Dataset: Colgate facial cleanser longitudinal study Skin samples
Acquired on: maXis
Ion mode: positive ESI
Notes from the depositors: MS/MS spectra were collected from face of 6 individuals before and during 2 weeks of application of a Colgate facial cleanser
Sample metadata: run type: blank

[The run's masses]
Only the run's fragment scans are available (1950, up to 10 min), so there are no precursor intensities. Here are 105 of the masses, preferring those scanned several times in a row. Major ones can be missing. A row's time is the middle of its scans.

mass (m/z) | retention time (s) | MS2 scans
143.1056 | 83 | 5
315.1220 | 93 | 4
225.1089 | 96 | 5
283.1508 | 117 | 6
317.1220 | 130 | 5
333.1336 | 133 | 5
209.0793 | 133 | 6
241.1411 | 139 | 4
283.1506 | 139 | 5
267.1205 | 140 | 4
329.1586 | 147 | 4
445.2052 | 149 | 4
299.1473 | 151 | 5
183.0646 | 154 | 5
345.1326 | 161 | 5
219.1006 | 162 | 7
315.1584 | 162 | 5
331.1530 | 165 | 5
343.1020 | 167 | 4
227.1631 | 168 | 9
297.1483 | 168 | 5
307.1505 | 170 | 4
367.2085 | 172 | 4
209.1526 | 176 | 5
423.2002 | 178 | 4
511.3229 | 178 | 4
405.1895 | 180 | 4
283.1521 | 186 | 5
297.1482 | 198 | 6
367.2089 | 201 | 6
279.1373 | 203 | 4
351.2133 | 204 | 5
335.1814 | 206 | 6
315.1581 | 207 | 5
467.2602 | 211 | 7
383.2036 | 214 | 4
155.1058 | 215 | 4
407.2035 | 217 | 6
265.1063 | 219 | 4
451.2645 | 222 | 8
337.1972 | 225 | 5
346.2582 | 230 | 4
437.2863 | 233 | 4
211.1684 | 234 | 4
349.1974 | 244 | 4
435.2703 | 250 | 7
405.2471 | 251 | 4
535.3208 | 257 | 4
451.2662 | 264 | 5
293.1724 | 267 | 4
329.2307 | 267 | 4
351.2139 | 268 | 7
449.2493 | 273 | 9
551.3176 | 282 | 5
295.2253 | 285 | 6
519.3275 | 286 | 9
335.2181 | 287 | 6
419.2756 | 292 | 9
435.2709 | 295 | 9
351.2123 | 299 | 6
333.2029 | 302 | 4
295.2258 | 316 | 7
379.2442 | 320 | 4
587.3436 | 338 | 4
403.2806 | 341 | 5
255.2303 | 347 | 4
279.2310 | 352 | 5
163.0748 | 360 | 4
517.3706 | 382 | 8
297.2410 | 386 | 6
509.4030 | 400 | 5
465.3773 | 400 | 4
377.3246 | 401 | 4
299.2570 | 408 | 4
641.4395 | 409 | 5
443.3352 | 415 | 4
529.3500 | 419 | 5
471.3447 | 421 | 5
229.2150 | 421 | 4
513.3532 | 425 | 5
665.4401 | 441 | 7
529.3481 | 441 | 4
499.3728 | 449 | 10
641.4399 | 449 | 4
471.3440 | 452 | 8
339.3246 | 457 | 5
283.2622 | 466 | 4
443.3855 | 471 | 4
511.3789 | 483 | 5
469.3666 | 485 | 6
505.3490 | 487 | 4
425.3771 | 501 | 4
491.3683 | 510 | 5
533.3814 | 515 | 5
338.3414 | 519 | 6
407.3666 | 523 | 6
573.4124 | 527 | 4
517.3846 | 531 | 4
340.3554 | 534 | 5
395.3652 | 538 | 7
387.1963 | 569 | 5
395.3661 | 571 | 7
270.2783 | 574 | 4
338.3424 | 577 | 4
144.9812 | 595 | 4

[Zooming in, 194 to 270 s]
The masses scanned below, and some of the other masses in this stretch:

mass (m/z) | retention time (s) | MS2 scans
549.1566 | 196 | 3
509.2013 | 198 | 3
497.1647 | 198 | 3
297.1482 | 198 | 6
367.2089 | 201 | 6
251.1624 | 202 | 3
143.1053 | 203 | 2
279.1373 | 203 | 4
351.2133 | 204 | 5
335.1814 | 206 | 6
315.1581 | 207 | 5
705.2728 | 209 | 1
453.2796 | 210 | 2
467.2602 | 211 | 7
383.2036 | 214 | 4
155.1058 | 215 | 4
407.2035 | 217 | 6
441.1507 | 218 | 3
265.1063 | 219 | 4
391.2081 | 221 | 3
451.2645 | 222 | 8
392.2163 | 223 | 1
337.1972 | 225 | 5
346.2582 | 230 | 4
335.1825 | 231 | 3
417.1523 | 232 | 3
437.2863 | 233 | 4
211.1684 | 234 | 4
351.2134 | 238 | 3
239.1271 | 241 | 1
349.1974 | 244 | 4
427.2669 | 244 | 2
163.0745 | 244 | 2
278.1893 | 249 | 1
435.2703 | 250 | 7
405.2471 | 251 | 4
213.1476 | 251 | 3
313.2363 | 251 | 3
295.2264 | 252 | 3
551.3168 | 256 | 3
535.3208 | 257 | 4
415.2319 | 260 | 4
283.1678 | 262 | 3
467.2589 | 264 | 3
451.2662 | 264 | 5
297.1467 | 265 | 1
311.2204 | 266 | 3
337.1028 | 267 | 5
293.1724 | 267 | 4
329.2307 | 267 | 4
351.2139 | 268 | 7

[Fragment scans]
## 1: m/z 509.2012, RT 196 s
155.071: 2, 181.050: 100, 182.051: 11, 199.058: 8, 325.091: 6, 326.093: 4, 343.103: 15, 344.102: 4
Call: Likely formula C25H32O11 ([M+H]+, ion C25H33O11+).
Assigned peaks:
343.103: C15H19O9+
325.091: C15H17O8+
199.058: C9H11O5+
181.050: C9H9O4+

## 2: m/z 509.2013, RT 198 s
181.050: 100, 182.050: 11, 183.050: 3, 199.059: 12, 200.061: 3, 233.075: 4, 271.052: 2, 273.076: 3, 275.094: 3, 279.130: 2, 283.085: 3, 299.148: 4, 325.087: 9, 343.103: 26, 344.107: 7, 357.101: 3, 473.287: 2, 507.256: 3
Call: Likely formula C25H32O11 ([M+H]+, ion C25H33O11+).
Assigned peaks:
343.103: C15H19O9+
199.059: C9H11O5+
181.050: C9H9O4+

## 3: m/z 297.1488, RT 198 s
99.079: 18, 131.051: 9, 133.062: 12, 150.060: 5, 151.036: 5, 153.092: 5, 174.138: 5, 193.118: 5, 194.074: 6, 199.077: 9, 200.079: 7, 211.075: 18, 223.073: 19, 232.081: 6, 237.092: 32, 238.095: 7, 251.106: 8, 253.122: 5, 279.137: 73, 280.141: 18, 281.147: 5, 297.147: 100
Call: The ion is C19H21O3+.
Assigned peaks:
297.147: C19H21O3+ precursor
279.137: C19H19O2+ loss of H2O
253.122: C17H17O2+ loss of C2H4O
251.106: C17H15O2+ loss of C2H6O
237.092: C16H13O2+ loss of C3H8O
223.073: C15H11O2+ loss of C4H10O
211.075: C14H11O2+ loss of C5H10O
153.092: C9H13O2+

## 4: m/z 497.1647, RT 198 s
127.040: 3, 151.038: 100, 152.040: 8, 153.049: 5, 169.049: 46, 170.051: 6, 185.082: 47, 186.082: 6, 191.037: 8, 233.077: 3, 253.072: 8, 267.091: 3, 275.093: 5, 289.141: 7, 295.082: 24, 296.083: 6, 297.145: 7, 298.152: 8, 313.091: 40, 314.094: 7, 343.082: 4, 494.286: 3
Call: Likely formula C23H28O12 ([M+H]+, ion C23H29O12+). Class: Tannins.
Chance of each structure for C23H28O12 [M+H]+:
COc1cc(C(=O)OCC2OC(Oc3cc(OC)c(OC)c(OC)c3)C(O)C(O)C2O)ccc1O, p=0.44
not listed, p=0.56
Assigned peaks:
313.091: C14H17O8+
295.082: C14H15O7+
289.141: C17H21O4+
275.093: C15H15O5+
253.072: C12H13O6+
185.082: C9H13O4+
169.049: C8H9O4+
151.038: C8H7O3+

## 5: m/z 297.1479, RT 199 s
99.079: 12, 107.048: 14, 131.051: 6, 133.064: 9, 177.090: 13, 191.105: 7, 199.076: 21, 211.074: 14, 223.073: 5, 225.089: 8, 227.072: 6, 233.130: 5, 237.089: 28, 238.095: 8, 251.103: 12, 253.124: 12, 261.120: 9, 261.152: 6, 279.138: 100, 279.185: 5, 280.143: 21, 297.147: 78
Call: The ion is C19H21O3+.
Assigned peaks:
297.147: C19H21O3+ precursor
279.138: C19H19O2+ loss of H2O
253.124: C17H17O2+ loss of C2H4O
237.089: C16H13O2+ loss of C3H8O
211.074: C14H11O2+ loss of C5H10O
199.076: C13H11O2+ loss of C6H10O
177.090: C11H13O2+
133.064: C9H9O+
107.048: C7H7O+
99.079: C6H11O+

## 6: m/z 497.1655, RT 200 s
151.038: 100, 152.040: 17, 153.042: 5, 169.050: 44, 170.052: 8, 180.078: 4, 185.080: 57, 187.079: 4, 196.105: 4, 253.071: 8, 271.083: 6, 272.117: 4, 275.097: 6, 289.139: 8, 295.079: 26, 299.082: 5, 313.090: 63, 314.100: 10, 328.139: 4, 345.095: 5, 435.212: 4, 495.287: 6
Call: Likely formula C23H28O12 ([M+H]+, ion C23H29O12+).
Chance of each structure for C23H28O12 [M+H]+:
COc1cc(C(=O)OCC2OC(Oc3cc(OC)c(OC)c(OC)c3)C(O)C(O)C2O)ccc1O, p=0.44
not listed, p=0.56
Assigned peaks:
345.095: C18H17O7+
313.090: C14H17O8+
295.079: C14H15O7+
275.097: C8H19O10+
253.071: C12H13O6+
185.080: C9H13O4+
169.050: C8H9O4+
151.038: C8H7O3+

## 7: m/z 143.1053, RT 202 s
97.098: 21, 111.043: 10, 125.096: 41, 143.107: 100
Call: Likely formula C8H14O2 ([M+H]+, ion C8H15O2+).
Assigned peaks:
143.107: C8H15O2+ precursor
125.096: C8H13O+ loss of H2O

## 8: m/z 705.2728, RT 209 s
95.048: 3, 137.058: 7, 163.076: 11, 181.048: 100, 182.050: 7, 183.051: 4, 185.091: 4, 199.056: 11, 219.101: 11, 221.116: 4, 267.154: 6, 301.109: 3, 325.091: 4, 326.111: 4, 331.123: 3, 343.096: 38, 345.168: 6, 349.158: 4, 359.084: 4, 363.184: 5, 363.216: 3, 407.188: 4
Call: Likely formula C35H44O15 ([M+H]+, ion C35H45O15+).
Chance of each structure for C35H44O15 [M+H]+:
COc1cc(CC(CO)C(CO)Cc2ccc(OC3OC(COC(=O)c4cc(OC)c(O)c(OC)c4)C(O)C(O)C3O)c(OC)c2)ccc1O (in silico), p=0.16
not listed, p=0.84
Assigned peaks:
345.168: C20H25O5+
343.096: C22H15O4+
325.091: C15H17O8+
219.101: C13H15O3+
181.048: C9H9O4+
163.076: C10H11O2+

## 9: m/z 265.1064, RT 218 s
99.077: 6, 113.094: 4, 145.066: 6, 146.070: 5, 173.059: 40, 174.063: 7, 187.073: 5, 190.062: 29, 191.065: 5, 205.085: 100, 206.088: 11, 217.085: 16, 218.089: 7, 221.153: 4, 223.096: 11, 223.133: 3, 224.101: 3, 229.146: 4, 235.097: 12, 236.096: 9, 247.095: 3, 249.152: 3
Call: The ion is C14H17O5+.
Assigned peaks:
235.097: C13H15O4+ loss of CH2O
223.096: C12H15O4+ loss of C2H2O
217.085: C13H13O3+ loss of CH4O2
205.085: C12H13O3+ loss of C2H4O2
173.059: C11H9O2+ loss of C3H8O3
145.066: C10H9O+

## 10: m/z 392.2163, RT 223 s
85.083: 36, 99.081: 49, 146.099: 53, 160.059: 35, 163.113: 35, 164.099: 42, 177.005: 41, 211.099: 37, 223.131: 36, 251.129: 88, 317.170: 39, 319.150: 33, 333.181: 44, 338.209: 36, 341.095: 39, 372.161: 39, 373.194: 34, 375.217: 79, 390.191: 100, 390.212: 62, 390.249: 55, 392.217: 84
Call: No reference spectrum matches. No formula scored well. Low-mass fragments fit 163.113 C11H15O+, 99.081 C6H11O+.

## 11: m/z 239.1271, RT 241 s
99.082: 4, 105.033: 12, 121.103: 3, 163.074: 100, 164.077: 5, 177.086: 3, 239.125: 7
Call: Likely formula C13H18O4 ([M+H]+, ion C13H19O4+).
Assigned peaks:
239.125: C13H19O4+ precursor
163.074: C10H11O2+ loss of C3H8O2
105.033: C7H5O+

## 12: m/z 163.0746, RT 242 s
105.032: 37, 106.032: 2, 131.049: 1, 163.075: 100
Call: The ion is C10H11O2+. Possibly formed in the source.
Assigned peaks:
163.075: C10H11O2+ precursor
105.032: C7H5O+ loss of C3H6O

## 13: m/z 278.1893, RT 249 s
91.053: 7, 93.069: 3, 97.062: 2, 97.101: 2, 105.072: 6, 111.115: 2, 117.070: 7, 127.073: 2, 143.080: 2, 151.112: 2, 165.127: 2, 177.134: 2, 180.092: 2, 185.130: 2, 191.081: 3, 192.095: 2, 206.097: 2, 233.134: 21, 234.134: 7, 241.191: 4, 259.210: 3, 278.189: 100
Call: The ion is C20H24N+.
Assigned peaks:
278.189: C20H24N+ precursor
233.134: C18H17+ loss of C2H7N
206.097: C15H12N+ loss of C5H12
117.070: C9H9+
97.101: C7H13+
93.069: C7H9+
91.053: C7H7+

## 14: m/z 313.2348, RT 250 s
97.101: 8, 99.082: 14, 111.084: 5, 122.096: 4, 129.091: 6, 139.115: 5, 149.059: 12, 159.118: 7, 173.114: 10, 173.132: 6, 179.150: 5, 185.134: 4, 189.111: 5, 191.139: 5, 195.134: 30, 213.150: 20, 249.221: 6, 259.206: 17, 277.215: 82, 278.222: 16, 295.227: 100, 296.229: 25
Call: The ion is C18H33O4+.
Assigned peaks:
295.227: C18H31O3+ loss of H2O
277.215: C18H29O2+ loss of 2 H2O
259.206: C18H27O+ loss of 3 H2O
249.221: C17H29O+ loss of CH2O2 + H2O
213.150: C12H21O3+
189.111: C9H17O4+
149.059: C9H9O2+
129.091: C7H13O2+
97.101: C7H13+

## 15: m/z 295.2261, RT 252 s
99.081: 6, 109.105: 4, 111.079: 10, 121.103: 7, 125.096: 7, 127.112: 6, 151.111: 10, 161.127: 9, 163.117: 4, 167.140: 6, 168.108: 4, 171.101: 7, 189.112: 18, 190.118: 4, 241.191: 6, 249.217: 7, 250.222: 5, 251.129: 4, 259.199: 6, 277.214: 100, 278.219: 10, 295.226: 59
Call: Likely formula C18H30O3 ([M+H]+, ion C18H31O3+).
Assigned peaks:
295.226: C18H31O3+ precursor
277.214: C18H29O2+ loss of H2O
171.101: C9H15O3+
151.111: C10H15O+
127.112: C8H15O+
125.096: C8H13O+
111.079: C7H11O+
99.081: C6H11O+

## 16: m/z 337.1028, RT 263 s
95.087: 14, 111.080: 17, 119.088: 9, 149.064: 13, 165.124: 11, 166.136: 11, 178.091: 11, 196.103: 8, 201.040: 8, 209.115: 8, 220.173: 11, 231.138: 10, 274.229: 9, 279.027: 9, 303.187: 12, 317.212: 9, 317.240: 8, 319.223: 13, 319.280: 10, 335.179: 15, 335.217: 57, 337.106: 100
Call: Best ion formula, uncertain: C18H18NaO5+. This ion alone may not settle the call.

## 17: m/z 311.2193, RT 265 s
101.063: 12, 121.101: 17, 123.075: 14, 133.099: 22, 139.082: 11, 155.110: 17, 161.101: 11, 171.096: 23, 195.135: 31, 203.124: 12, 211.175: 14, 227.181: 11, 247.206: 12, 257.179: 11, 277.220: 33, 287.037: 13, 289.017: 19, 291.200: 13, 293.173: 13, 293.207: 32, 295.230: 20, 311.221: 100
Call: The ion is C18H31O4+. A better scan would help confirm this. Much of the strong signal is not assigned to this ion.

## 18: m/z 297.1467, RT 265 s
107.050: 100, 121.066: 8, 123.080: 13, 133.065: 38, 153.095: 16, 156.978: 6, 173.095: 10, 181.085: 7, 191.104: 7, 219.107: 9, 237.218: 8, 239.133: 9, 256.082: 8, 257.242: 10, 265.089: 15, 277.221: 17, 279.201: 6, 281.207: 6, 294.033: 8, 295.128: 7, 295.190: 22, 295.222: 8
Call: Likely formula C19H20O3 ([M+H]+, ion C19H21O3+).
Assigned peaks:
181.085: C10H13O3+
173.095: C12H13O+
133.065: C9H9O+
123.080: C8H11O+
107.050: C7H7O+

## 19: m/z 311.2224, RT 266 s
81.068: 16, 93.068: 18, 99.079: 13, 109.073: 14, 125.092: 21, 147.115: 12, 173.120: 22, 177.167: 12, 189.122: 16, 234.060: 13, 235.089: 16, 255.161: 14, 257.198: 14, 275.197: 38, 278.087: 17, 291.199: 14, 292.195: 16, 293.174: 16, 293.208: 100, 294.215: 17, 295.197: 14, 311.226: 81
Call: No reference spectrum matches. No formula scored well. Mass differences fit C4H8 to 255.161.

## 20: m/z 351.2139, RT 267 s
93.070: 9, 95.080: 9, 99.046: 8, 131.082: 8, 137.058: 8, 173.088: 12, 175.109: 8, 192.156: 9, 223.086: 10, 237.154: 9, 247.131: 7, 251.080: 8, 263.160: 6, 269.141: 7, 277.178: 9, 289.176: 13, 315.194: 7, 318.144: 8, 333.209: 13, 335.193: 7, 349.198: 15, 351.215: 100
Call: Best ion formula, uncertain: C20H31O5+. A better scan would help confirm this.

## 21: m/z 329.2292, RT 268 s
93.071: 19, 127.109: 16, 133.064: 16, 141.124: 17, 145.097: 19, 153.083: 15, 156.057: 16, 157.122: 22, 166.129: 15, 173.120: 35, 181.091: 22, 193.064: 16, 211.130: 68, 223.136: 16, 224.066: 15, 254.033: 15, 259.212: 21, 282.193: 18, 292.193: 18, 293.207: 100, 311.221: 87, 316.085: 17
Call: The ion is C18H33O5+. A better scan would help confirm this. Much of the strong signal is not assigned to this ion.

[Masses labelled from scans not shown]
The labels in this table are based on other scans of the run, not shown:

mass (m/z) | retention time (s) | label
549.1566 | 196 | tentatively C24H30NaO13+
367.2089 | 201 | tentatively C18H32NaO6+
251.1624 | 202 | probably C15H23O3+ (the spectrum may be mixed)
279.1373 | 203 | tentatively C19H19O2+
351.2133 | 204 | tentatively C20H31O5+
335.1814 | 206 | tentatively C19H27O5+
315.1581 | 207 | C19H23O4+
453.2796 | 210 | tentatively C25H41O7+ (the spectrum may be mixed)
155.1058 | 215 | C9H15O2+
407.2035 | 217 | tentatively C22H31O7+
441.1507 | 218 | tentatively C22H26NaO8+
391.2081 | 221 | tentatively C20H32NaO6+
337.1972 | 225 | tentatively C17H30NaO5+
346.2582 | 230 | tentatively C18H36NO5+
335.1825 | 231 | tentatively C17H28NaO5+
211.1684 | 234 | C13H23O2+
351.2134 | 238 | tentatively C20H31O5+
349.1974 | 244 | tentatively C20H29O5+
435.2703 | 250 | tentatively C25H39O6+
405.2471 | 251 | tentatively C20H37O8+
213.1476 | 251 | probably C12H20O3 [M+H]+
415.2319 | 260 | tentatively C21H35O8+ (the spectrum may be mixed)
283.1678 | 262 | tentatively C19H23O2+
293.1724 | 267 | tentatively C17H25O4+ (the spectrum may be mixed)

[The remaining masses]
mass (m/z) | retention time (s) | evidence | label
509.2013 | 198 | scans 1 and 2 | probably C25H32O11 [M+H]+
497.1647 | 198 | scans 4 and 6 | probably C23H28O12 [M+H]+
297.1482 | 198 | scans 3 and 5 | C19H21O3+
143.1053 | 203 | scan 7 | probably C8H14O2 [M+H]+
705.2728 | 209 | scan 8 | probably C35H44O15 [M+H]+
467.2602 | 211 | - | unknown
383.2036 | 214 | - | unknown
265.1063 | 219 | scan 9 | C14H17O5+
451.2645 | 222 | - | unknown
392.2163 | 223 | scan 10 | unknown
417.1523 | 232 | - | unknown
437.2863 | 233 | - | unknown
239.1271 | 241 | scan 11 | probably C13H18O4 [M+H]+
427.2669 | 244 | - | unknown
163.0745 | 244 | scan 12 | C10H11O2+
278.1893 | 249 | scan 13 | C20H24N+
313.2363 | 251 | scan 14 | C18H33O4+
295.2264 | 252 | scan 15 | probably C18H30O3 [M+H]+
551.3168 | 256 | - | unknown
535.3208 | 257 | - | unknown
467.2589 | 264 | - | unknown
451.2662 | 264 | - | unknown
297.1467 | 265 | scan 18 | probably C19H20O3 [M+H]+
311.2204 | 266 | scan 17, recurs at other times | probably C18H31O4+ (the spectrum may be mixed) (perhaps background, or a peak's tail)
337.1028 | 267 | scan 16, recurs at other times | tentatively C18H18NaO5+ (perhaps background, or a peak's tail)
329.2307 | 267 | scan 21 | probably C18H33O5+ (the spectrum may be mixed)
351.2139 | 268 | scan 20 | tentatively C20H31O5+